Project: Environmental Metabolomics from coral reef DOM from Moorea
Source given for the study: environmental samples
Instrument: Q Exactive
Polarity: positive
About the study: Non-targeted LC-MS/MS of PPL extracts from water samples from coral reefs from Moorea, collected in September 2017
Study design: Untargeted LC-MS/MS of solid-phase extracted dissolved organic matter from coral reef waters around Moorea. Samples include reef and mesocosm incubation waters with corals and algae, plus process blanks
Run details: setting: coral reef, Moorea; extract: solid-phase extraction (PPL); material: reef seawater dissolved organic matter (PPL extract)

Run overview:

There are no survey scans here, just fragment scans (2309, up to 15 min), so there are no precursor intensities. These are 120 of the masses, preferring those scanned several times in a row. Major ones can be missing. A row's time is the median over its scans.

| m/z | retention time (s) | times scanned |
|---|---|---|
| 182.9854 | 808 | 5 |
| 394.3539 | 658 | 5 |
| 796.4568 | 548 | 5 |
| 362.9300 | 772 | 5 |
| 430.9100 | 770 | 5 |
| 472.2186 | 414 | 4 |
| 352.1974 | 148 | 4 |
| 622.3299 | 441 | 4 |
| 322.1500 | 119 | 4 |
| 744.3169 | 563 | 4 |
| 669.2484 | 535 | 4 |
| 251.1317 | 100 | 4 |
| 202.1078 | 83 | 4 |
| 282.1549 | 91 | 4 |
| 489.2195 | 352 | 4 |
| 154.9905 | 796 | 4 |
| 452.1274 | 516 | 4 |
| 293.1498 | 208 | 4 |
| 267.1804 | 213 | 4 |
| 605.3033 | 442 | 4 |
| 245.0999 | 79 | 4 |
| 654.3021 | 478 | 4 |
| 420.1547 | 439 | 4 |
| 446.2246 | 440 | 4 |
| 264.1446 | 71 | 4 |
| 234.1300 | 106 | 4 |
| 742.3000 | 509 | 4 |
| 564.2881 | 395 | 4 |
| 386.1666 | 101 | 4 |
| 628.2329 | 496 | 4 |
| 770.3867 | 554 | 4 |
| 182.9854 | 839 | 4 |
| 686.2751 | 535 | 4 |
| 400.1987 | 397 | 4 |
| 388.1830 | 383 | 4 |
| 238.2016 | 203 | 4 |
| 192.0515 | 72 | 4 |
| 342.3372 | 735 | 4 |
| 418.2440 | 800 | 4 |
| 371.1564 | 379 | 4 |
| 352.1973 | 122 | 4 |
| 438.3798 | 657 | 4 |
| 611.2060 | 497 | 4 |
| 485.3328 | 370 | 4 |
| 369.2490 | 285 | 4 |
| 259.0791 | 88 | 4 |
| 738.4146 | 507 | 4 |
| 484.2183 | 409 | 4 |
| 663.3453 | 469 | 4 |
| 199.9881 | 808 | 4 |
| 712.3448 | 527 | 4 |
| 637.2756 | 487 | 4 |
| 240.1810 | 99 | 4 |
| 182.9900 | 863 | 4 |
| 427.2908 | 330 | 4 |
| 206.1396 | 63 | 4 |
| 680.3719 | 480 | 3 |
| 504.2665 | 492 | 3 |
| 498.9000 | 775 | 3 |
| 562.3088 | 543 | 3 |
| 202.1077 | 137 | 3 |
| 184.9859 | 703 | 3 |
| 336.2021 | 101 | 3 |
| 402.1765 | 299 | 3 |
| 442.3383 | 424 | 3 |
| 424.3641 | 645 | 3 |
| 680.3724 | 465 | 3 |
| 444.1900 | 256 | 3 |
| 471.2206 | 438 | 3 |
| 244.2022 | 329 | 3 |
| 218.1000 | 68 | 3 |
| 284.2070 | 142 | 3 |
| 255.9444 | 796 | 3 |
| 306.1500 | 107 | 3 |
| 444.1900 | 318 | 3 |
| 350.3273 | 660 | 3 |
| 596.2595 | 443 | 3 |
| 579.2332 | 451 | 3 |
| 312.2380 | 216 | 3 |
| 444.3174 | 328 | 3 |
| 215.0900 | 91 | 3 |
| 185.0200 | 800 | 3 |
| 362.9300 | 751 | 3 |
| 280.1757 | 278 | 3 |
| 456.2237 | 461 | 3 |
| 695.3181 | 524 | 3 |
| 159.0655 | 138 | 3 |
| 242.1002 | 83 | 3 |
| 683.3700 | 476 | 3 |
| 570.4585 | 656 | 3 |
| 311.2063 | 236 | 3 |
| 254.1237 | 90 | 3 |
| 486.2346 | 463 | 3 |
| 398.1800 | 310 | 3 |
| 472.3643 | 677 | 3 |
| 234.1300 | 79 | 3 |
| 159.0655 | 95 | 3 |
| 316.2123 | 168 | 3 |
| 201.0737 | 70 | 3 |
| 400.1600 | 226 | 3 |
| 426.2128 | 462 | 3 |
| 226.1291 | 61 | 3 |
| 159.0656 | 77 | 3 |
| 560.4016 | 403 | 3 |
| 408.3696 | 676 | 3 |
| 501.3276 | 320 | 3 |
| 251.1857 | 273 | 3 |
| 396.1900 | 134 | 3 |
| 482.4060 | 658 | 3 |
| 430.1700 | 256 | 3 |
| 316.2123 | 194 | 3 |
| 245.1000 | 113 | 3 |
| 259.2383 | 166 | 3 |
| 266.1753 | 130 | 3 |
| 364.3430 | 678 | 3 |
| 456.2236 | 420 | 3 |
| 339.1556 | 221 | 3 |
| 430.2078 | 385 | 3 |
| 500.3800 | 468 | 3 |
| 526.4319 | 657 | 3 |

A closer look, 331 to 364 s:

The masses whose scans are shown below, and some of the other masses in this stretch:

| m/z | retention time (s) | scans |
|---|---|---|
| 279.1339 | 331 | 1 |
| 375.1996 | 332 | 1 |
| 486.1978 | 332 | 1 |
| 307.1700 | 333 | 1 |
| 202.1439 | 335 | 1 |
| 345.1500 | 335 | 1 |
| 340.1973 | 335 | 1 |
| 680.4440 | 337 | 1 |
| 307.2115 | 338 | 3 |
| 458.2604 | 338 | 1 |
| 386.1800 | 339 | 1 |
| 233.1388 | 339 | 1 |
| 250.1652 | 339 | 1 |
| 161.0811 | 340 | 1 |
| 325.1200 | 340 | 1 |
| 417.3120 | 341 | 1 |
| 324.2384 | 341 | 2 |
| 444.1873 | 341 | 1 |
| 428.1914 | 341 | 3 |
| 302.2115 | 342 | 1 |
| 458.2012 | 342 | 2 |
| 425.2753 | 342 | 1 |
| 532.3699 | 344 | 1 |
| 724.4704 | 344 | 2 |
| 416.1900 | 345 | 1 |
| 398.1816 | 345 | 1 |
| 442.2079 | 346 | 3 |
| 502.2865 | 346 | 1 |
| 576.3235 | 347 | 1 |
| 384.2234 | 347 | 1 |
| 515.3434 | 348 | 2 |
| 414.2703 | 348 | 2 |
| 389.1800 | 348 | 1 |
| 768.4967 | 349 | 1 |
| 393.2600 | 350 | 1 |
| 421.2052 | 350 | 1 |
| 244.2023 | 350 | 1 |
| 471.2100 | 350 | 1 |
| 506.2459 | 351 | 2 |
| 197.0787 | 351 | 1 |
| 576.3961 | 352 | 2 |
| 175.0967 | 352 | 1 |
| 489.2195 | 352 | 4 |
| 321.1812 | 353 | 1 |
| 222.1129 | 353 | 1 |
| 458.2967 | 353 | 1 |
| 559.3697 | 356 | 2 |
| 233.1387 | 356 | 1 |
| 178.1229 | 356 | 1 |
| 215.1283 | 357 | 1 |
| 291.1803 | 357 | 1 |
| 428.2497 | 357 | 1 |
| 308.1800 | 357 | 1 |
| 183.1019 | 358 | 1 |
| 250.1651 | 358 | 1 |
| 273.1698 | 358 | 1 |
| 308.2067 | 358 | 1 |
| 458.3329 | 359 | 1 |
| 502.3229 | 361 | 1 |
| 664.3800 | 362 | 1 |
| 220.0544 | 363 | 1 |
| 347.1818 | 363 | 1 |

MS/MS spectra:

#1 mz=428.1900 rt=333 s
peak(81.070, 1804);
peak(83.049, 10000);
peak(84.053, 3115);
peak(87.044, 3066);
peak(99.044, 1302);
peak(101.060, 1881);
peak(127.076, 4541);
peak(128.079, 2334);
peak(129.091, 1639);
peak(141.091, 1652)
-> By mass alone: 141.091 C8H13O2+, 129.091 C7H13O2+, 127.076 C7H11O2+, 101.060 C5H9O2+, 99.044 C5H7O2+, 87.044 C4H7O2+, 83.049 C5H7O+, 81.070 C6H9+. No confident formula. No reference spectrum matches.

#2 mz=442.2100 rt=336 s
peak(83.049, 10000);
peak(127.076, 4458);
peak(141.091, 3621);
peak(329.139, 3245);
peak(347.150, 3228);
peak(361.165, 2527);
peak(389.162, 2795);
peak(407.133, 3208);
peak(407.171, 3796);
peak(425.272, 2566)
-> Ion formula probably C21H32NO9+. This scan alone may not settle the call. Confidence 0.70.
Peak assignments:
83.049: C5H7O+
127.076: C7H11O2+
141.091: C8H13O2+
329.139: C19H21O5+
347.150: C19H23O6+
361.165: C20H25O6+
389.162: C21H25O7+ (loss of 2 H2O + NH3)
407.171: C21H27O8+ (loss of H2O + NH3)

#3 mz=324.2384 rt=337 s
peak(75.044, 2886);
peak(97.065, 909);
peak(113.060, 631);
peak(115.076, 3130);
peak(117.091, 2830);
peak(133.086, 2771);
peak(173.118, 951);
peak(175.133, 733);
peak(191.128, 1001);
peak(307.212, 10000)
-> C15H34NO6+; most likely C15H30O6 as [M+NH4]+. No structure assigned. Confidence 0.98.
Peak assignments:
75.044: C3H7O2+
97.065: C6H9O+
113.060: C6H9O2+
115.076: C6H11O2+
117.091: C6H13O2+
133.086: C6H13O3+
173.118: C9H17O3+
175.133: C9H19O3+
191.128: C9H19O4+
307.212: C15H31O6+ (loss of NH3)

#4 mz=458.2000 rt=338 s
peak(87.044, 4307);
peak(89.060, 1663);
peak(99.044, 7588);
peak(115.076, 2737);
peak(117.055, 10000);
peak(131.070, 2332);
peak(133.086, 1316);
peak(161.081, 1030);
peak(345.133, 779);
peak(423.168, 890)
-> By mass alone: 133.086 C6H13O3+, 131.070 C6H11O3+, 117.055 C5H9O3+, 115.076 C6H11O2+, 99.044 C5H7O2+, 89.060 C4H9O2+, 87.044 C4H7O2+. Tentative formulas, best first: C25H32NO5S+ 0.45; C19H33NNaO10+ 0.25. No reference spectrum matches.

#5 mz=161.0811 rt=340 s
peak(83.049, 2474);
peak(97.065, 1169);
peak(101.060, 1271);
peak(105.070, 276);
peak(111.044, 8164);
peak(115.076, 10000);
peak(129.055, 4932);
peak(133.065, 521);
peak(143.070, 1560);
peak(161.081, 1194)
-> Ion formula C7H13O4+; adduct and structure open. May be an in-source fragment. Confidence 1.00.
Peak assignments:
83.049: C5H7O+ (loss of C2H6O3)
97.065: C6H9O+ (loss of CH2O2 + H2O)
101.060: C5H9O2+ (loss of C2H4O2)
111.044: C6H7O2+
115.076: C6H11O2+ (loss of CH2O2)
129.055: C6H9O3+ (loss of CH4O)
143.070: C7H11O3+ (loss of H2O)
161.081: precursor

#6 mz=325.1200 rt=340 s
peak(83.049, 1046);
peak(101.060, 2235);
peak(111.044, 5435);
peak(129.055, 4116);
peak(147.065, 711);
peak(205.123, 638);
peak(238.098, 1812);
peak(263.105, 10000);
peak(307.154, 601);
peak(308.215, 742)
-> By mass alone: 129.055 C6H9O3+, 111.044 C6H7O2+, 101.060 C5H9O2+, 83.049 C5H7O+. Tentative formulas, best first: C16H22O5P+ 0.16. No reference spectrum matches.

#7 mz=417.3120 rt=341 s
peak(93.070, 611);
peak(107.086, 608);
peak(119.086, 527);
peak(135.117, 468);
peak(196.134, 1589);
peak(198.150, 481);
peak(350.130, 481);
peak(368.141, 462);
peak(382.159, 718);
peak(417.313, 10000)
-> Ion formula probably C25H41N2O3+. This scan alone may not settle the call. Confidence 0.79.
Peak assignments:
93.070: C7H9+
107.086: C8H11+
119.086: C9H11+
135.117: C10H15+
196.134: C11H18NO2+
198.150: C11H20NO2+
417.313: precursor

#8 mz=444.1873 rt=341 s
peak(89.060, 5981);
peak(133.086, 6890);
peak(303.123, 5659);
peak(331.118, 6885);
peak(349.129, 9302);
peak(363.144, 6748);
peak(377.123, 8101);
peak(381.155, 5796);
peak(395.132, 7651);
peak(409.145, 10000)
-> Ion formula C20H30NO10+; adduct and structure open. Confidence 1.00.
Peak assignments:
89.060: C4H9O2+
133.086: C6H13O3+
303.123: C17H19O5+
331.118: C18H19O6+
349.129: C18H21O7+
363.144: C19H23O7+
377.123: C19H21O8+
381.155: C19H25O8+ (loss of CH5NO2)

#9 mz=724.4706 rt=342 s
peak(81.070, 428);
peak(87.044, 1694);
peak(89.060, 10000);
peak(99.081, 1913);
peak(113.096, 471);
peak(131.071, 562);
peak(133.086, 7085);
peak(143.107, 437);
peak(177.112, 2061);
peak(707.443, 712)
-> C32H70NO16+; most likely C32H66O16 as [M+NH4]+. No structure assigned. Confidence 0.80. Likely class: Organooxygen compounds.
Peak assignments:
81.070: C6H9+
87.044: C4H7O2+
89.060: C4H9O2+
99.081: C6H11O+
113.096: C7H13O+
131.071: C6H11O3+
133.086: C6H13O3+
143.107: C8H15O2+
177.112: C8H17O4+
707.443: C32H67O16+ (loss of NH3)

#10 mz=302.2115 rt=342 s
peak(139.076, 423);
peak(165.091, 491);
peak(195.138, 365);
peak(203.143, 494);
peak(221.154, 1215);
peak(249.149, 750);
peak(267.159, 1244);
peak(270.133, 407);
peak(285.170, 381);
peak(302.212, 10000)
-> No confident formula. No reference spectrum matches.

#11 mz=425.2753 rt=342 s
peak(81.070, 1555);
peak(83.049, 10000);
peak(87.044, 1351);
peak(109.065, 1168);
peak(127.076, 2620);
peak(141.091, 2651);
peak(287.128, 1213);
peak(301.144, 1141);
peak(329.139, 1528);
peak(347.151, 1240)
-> By mass alone: 141.091 C8H13O2+, 127.076 C7H11O2+, 109.065 C7H9O+, 87.044 C4H7O2+, 83.049 C5H7O+, 81.070 C6H9+. Tentative formulas, best first: C20H41O9+ 0.46. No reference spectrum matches.

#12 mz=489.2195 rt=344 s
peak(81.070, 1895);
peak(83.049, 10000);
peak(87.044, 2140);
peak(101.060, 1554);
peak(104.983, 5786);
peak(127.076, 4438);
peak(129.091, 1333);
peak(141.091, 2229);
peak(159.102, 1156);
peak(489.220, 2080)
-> Tentative formulas, best first: C20H41O9S2+ 0.73. If right, neutral C20H40O9S2, [M+H]+. Assuming C20H41O9S2+: assigned product ions: 159.102 C8H15O3+, 141.091 C8H13O2+, 129.091 C7H13O2+, 127.076 C7H11O2+, 101.060 C5H9O2+, 87.044 C4H7O2+, 83.049 C5H7O+, 81.070 C6H9+. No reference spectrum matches.

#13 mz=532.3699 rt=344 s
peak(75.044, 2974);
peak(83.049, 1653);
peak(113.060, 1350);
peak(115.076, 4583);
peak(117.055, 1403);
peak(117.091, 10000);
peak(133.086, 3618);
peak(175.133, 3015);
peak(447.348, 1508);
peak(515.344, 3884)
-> C24H54NO11+; most likely C24H50O11 as [M+NH4]+. No structure assigned. Confidence 0.98.
Peak assignments:
75.044: C3H7O2+
83.049: C5H7O+
113.060: C6H9O2+
115.076: C6H11O2+
117.055: C5H9O3+
117.091: C6H13O2+
133.086: C6H13O3+
175.133: C9H19O3+
515.344: C24H51O11+ (loss of NH3)

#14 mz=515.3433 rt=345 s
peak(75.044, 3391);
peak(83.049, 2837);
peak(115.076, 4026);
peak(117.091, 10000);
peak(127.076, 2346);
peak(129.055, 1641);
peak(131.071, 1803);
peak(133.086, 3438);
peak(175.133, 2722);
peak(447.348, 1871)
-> Elutes with scan 13, and together they fit one molecule, C24H50O11, as [M+NH4]+ there and [M+H]+ here. That would make the ion C24H51O11+.
Peak assignments:
75.044: C3H7O2+
83.049: C5H7O+
115.076: C6H11O2+
117.091: C6H13O2+
127.076: C7H11O2+
129.055: C6H9O3+
131.071: C6H11O3+
133.086: C6H13O3+
175.133: C9H19O3+

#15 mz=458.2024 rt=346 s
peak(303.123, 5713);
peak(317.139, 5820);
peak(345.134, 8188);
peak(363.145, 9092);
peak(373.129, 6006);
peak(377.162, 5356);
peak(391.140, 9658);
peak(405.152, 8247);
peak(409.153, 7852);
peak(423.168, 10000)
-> C21H32NO10+; most likely C21H28O10 as [M+NH4]+. No structure assigned. Confidence 0.95.
Peak assignments:
317.139: C18H21O5+
345.134: C19H21O6+
363.145: C19H23O7+
373.129: C20H21O7+
391.140: C20H23O8+

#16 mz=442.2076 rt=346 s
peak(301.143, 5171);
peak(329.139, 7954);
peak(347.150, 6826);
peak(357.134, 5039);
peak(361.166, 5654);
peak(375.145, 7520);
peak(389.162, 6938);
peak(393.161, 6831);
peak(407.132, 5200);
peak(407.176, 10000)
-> C21H32NO9+; most likely C21H28O9 as [M+NH4]+. No structure assigned. Confidence 0.97.
Peak assignments:
301.143: C18H21O4+
329.139: C19H21O5+
347.150: C19H23O6+
357.134: C20H21O6+
361.166: C20H25O6+
375.145: C20H23O7+

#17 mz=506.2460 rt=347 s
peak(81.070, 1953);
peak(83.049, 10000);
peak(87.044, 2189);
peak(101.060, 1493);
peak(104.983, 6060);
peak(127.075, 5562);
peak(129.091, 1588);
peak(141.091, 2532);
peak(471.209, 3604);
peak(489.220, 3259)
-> Ion formula probably C20H44NO9S2+. Confidence 0.61.
Peak assignments:
81.070: C6H9+
83.049: C5H7O+
87.044: C4H7O2+
101.060: C5H9O2+
127.075: C7H11O2+
129.091: C7H13O2+
141.091: C8H13O2+
471.209: C20H39O8S2+ (loss of H2O + NH3)
489.220: C20H41O9S2+ (loss of NH3)

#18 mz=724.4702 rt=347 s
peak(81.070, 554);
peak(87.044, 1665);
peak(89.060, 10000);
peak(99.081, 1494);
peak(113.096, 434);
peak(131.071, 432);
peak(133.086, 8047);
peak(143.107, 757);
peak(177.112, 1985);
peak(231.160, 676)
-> C32H70NO16+; most likely C32H66O16 as [M+NH4]+. No structure assigned. Confidence 0.80. Likely class: Organooxygen compounds.
Peak assignments:
81.070: C6H9+
87.044: C4H7O2+
89.060: C4H9O2+
99.081: C6H11O+
113.096: C7H13O+
131.071: C6H11O3+
133.086: C6H13O3+
143.107: C8H15O2+
177.112: C8H17O4+
231.160: C12H23O4+

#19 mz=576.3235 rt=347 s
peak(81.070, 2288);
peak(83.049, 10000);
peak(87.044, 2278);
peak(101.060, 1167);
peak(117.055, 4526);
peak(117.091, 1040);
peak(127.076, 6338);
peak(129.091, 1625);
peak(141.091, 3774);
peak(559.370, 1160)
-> C24H50NO14+; most likely C24H46O14 as [M+NH4]+. No structure assigned. Confidence 0.92. Likely class: Carboxylic acids and derivatives. This scan alone may not settle the call.
Possible structures for C24H46O14 [M+NH4]+ (probability):
O=C(O)CCOCCOCCOCCOCCOCCOCCOCCOCCOCCOCCC(=O)O, p=0.21
COC(=O)COCCOCCOCCOCCOCCOCCOCCOCCOCCOCC(=O)OC, p=0.20
none of these, p=0.59
Peak assignments:
81.070: C6H9+
83.049: C5H7O+
87.044: C4H7O2+
101.060: C5H9O2+
117.055: C5H9O3+
117.091: C6H13O2+
127.076: C7H11O2+
129.091: C7H13O2+
141.091: C8H13O2+

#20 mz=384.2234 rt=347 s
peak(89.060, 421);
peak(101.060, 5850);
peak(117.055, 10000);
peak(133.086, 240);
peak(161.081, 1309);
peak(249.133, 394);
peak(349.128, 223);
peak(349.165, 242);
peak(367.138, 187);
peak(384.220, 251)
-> C16H34NO9+; most likely C16H30O9 as [M+NH4]+. No structure assigned. Confidence 0.94.
Possible structures for C16H30O9 [M+NH4]+ (probability):
CCOC(=O)CCOCCOCCOCCOCCOCC(=O)OC, p=0.10
COC(=O)COCCOCCOCCOCCOCCOCC(C)=O (in silico), p=0.05
none of these, p=0.85
Peak assignments:
89.060: C4H9O2+
101.060: C5H9O2+
117.055: C5H9O3+
161.081: C7H13O4+
384.220: precursor

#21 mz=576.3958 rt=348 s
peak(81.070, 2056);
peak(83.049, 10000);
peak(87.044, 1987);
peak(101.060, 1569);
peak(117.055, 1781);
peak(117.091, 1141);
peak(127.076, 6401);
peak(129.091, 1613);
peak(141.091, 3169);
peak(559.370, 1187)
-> C26H58NO12+; most likely C26H54O12 as [M+NH4]+. No structure assigned. Confidence 0.83.
Peak assignments:
81.070: C6H9+
83.049: C5H7O+
87.044: C4H7O2+
101.060: C5H9O2+
117.055: C5H9O3+
117.091: C6H13O2+
127.076: C7H11O2+
129.091: C7H13O2+
141.091: C8H13O2+
559.370: C26H55O12+ (loss of NH3)

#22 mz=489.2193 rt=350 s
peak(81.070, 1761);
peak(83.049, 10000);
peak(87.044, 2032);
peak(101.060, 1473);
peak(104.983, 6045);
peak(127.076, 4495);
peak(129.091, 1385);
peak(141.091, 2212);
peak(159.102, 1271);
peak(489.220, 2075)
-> Tentative formulas, best first: C20H41O9S2+ 0.75. If right, neutral C20H40O9S2, [M+H]+. Assuming C20H41O9S2+: peaks explained: 159.102 C8H15O3+, 141.091 C8H13O2+, 129.091 C7H13O2+, 127.076 C7H11O2+, 101.060 C5H9O2+, 87.044 C4H7O2+, 83.049 C5H7O+, 81.070 C6H9+. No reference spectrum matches.

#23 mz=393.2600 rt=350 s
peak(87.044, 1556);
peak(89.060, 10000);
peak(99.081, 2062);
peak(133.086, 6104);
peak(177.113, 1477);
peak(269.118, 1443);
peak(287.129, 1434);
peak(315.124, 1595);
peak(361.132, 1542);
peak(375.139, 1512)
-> By mass alone: 133.086 C6H13O3+, 99.081 C6H11O+, 89.060 C4H9O2+, 87.044 C4H7O2+. No confident formula. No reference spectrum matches.

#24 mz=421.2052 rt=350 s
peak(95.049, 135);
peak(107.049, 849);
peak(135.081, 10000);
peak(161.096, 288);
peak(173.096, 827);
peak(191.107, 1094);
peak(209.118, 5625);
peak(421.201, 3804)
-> Tentative formulas, best first: C23H33O5S+ 0.82. Assuming C23H33O5S+: assigned ions: 209.118 C12H17O3+, 191.107 C12H15O2+, 173.096 C12H13O+, 135.081 C9H11O+, 107.049 C7H7O+. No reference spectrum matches.

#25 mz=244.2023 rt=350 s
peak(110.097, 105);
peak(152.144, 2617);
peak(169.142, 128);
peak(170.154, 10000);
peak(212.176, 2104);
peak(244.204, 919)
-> Ion formula C12H26N3O2+; adduct and structure open. Confidence 0.98.
Peak assignments:
152.144: C10H18N+ (loss of C2H8N2O2)
170.154: C10H20NO+ (loss of C2H6N2O)
212.176: C11H22N3O+ (loss of CH4O)
244.204: precursor

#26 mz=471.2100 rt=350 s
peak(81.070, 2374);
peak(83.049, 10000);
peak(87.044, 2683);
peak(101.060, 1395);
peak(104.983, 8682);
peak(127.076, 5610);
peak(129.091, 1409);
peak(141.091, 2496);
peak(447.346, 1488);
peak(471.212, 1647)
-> By mass alone: 141.091 C8H13O2+, 129.091 C7H13O2+, 127.076 C7H11O2+, 101.060 C5H9O2+, 87.044 C4H7O2+, 83.049 C5H7O+, 81.070 C6H9+. No confident formula. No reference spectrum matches.

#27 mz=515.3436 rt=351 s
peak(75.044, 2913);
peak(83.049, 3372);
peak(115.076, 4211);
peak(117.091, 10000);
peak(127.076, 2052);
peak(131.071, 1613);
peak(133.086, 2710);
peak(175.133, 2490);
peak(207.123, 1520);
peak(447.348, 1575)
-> Appears at about the same time as scan 13, and the two masses fit one molecule, C24H50O11, as [M+NH4]+ there and [M+H]+ here. So this ion is probably C24H51O11+.
Peak assignments:
75.044: C3H7O2+
83.049: C5H7O+
115.076: C6H11O2+
117.091: C6H13O2+
127.076: C7H11O2+
131.071: C6H11O3+
133.086: C6H13O3+
175.133: C9H19O3+
207.123: C9H19O5+

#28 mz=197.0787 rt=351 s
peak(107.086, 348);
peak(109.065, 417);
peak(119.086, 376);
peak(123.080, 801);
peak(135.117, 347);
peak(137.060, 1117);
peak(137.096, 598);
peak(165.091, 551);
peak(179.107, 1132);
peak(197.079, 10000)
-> Ion formula probably C8H14NaO4+. This scan alone may not settle the call. Confidence 0.86.
Peak assignments:
109.065: C7H9O+
123.080: C8H11O+
137.060: C8H9O2+
197.079: precursor

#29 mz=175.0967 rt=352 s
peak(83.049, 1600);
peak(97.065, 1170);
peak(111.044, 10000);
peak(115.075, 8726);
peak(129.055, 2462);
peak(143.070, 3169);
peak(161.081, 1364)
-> [M+H]+ of C8H14O4, probably Dimethyl adipate, COC(=O)CCCCC(=O)OC. Confidence 0.75.
Possible structures for C8H14O4 [M+H]+ (probability):
Dimethyl adipate, COC(=O)CCCCC(=O)OC, p=0.75
none of these, p=0.25
Peak assignments:
83.049: C5H7O+ (loss of C3H8O3)
97.065: C6H9O+ (loss of C2H6O3)
111.044: C6H7O2+
115.075: C6H11O2+ (piece *CCCCC(=O)OC)
129.055: C6H9O3+ (loss of C2H6O)
143.070: C7H11O3+ (loss of CH4O)
161.081: C7H13O4+ (loss of CH2)

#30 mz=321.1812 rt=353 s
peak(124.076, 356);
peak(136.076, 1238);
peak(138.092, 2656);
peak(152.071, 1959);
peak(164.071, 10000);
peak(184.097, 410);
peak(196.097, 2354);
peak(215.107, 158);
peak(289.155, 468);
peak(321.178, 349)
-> Tentative formulas, best first: C17H25N2O4+ 0.66. Assuming C17H25N2O4+: assigned product ions: 289.155 C16H21N2O3+, 196.097 C10H14NO3+, 184.097 C9H14NO3+, 164.071 C9H10NO2+, 152.071 C8H10NO2+, 138.092 C8H12NO+, 136.076 C8H10NO+. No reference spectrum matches.

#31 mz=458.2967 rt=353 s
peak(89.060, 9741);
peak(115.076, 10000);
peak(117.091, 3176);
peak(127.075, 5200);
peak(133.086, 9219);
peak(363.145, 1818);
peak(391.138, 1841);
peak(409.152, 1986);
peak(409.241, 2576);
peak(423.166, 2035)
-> Ion formula probably C20H44NO10+. This scan alone may not settle the call. Confidence 0.80.
Peak assignments:
89.060: C4H9O2+
115.076: C6H11O2+
117.091: C6H13O2+
127.075: C7H11O2+
133.086: C6H13O3+

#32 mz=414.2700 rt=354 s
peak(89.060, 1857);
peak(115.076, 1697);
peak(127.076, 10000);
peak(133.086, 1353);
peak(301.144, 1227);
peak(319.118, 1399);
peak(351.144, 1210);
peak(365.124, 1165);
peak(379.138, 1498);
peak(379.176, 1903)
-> C18H40NO9+; most likely C18H36O9 as [M+NH4]+. No structure assigned. Confidence 0.94.
Peak assignments:
89.060: C4H9O2+
115.076: C6H11O2+
127.076: C7H11O2+
133.086: C6H13O3+

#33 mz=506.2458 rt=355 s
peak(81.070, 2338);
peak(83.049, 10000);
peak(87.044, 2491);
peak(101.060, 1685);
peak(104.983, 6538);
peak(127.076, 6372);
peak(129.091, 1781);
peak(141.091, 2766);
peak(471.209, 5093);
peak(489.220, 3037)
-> Ion formula probably C20H44NO9S2+. Confidence 0.61.
Peak assignments:
81.070: C6H9+
83.049: C5H7O+
87.044: C4H7O2+
101.060: C5H9O2+
127.076: C7H11O2+
129.091: C7H13O2+
141.091: C8H13O2+
471.209: C20H39O8S2+ (loss of H2O + NH3)
489.220: C20H41O9S2+ (loss of NH3)

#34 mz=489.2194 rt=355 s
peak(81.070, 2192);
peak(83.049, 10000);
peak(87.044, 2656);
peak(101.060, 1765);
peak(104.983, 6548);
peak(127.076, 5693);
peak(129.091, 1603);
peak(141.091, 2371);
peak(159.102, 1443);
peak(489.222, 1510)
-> Tentative formulas, best first: C20H41O9S2+ 0.73. If right, neutral C20H40O9S2, [M+H]+. Assuming C20H41O9S2+: fragments: 159.102 C8H15O3+, 141.091 C8H13O2+, 129.091 C7H13O2+, 127.076 C7H11O2+, 101.060 C5H9O2+, 87.044 C4H7O2+, 83.049 C5H7O+, 81.070 C6H9+. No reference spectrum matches.

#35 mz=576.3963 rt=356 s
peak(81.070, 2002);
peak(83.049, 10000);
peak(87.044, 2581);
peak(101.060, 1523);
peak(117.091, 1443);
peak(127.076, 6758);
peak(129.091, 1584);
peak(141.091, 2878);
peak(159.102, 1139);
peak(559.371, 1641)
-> C26H58NO12+; most likely C26H54O12 as [M+NH4]+. No structure assigned. Confidence 0.83.
Peak assignments:
81.070: C6H9+
83.049: C5H7O+
87.044: C4H7O2+
101.060: C5H9O2+
117.091: C6H13O2+
127.076: C7H11O2+
129.091: C7H13O2+
141.091: C8H13O2+
159.102: C8H15O3+
559.371: C26H55O12+ (loss of NH3)

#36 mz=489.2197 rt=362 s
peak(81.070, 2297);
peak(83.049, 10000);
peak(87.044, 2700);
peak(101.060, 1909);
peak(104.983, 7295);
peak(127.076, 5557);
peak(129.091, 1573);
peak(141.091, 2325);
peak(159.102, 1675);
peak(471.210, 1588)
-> Precursor loses H2O to 471.210. Tentative formulas, best first: C20H41O9S2+ 0.73. If right, neutral C20H40O9S2, [M+H]+. Assuming C20H41O9S2+: fragment formulas: 471.210 C20H39O8S2+, 159.102 C8H15O3+, 141.091 C8H13O2+, 129.091 C7H13O2+, 127.076 C7H11O2+, 101.060 C5H9O2+, 87.044 C4H7O2+, 83.049 C5H7O+, 81.070 C6H9+. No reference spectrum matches.

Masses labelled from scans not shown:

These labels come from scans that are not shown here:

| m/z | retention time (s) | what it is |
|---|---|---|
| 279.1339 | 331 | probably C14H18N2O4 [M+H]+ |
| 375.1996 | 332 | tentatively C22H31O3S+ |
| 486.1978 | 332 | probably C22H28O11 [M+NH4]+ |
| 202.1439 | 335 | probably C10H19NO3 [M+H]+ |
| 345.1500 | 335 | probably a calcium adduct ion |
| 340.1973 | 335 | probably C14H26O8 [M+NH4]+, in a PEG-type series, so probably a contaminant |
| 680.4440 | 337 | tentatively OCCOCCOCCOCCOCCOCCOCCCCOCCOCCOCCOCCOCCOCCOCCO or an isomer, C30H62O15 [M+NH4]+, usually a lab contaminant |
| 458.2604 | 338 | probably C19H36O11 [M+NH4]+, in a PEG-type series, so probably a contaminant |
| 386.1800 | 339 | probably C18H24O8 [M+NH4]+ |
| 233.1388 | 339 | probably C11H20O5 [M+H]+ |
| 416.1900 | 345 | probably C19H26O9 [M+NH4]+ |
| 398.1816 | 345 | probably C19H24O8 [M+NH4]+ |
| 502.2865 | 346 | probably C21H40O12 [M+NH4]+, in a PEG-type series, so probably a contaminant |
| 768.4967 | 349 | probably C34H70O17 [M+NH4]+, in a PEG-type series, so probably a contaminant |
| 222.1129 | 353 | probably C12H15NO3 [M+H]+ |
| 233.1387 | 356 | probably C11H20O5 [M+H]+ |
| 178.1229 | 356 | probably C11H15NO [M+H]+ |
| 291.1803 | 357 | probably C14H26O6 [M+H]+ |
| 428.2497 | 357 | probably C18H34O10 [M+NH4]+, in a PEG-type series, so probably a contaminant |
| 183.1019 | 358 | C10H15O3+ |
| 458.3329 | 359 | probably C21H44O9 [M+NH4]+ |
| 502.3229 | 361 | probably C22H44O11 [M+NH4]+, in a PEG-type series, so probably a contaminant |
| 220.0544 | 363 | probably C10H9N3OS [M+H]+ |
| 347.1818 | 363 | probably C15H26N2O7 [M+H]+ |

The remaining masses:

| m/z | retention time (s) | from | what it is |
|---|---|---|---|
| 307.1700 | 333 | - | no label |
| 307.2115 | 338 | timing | probably [M+H]+ of the molecule that gives 324.2384 (C15H30O6) |
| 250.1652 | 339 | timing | probably [M+NH4]+ of the molecule that gives 233.1388 (C11H20O5) |
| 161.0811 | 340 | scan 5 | C7H13O4+ |
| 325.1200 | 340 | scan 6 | no label |
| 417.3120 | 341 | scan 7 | tentatively C25H41N2O3+ |
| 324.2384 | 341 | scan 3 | probably C15H30O6 [M+NH4]+ |
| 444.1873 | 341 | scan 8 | C20H30NO10+ |
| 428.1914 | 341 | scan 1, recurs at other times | no label (perhaps background, or a peak's tail) |
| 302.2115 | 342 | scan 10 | no label |
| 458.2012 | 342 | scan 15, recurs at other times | probably C21H28O10 [M+NH4]+ (perhaps background, or a peak's tail) |
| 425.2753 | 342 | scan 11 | no label |
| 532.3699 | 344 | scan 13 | probably C24H50O11 [M+NH4]+ |
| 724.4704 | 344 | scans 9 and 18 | probably C32H66O16 [M+NH4]+, in a PEG-type series, so probably a contaminant |
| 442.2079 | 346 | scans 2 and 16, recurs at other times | probably C21H28O9 [M+NH4]+ (perhaps background, or a peak's tail) |
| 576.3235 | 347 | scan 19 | probably C24H46O14 [M+NH4]+ |
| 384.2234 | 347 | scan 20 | probably C16H30O9 [M+NH4]+, in a PEG-type series, so probably a contaminant |
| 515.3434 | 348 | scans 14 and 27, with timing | probably [M+H]+ of the molecule that gives 532.3699 (C24H50O11) |
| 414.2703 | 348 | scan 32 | probably C18H36O9 [M+NH4]+, in a PEG-type series, so probably a contaminant |
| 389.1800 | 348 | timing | probably [M+Na]+ of the molecule that gives 384.2234 (C16H30O9), in a PEG-type series, so probably a contaminant |
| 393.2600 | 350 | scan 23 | no label |
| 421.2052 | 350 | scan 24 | no label |
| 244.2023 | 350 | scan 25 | C12H26N3O2+ |
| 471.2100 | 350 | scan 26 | no label |
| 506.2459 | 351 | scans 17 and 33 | tentatively C20H44NO9S2+ |
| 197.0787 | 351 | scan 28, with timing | probably [M+Na]+ of the molecule that gives 175.0967 (likely Dimethyl adipate), usually a lab contaminant |
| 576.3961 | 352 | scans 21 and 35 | probably C26H54O12 [M+NH4]+ |
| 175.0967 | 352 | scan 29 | likely Dimethyl adipate, C8H14O4 [M+H]+, usually a lab contaminant |
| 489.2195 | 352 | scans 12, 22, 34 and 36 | no label |
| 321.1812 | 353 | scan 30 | no label |
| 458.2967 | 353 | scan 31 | tentatively C20H44NO10+, in a PEG-type series, so probably a contaminant |
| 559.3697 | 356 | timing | probably [M+H]+ of the molecule that gives 576.3961 (C26H54O12) |
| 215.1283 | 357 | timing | probably [M+H-H2O]+ of the molecule that gives 233.1387 (C11H20O5) |
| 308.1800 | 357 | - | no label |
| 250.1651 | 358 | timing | probably [M+NH4]+ of the molecule that gives 233.1387 (C11H20O5) |
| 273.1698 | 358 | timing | probably [M+H-H2O]+ of the molecule that gives 291.1803 (C14H26O6) |
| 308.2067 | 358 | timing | probably [M+NH4]+ of the molecule that gives 291.1803 (C14H26O6) |
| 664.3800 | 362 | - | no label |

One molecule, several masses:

- At 339 s, 2 masses probably come from one molecule, C11H20O5: 233.1388 [M+H]+ and 250.1652 [M+NH4]+.
- At 341 s, 2 masses probably come from one molecule, C15H30O6: 324.2384 [M+NH4]+ and 307.2115 [M+H]+.
- At 344 s, 2 masses probably come from one molecule, C24H50O11: 532.3699 [M+NH4]+ and 515.3434 [M+H]+.
- At 347 s, 2 masses probably come from one molecule, C16H30O9, in a PEG-type series, so probably a contaminant: 384.2234 [M+NH4]+ and 389.1800 [M+Na]+.
- At 352 s, 2 masses probably come from one molecule, C26H54O12: 576.3961 [M+NH4]+ and 559.3697 [M+H]+.
- At 352 s, 2 masses probably come from one molecule, likely Dimethyl adipate (C8H14O4), usually a lab contaminant: 175.0967 [M+H]+ and 197.0787 [M+Na]+.
- At 356 s, 3 masses probably come from one molecule, C11H20O5: 233.1387 [M+H]+, 250.1651 [M+NH4]+ and 215.1283 [M+H-H2O]+.
- At 357 s, 3 masses probably come from one molecule, C14H26O6: 291.1803 [M+H]+, 308.2067 [M+NH4]+ and 273.1698 [M+H-H2O]+.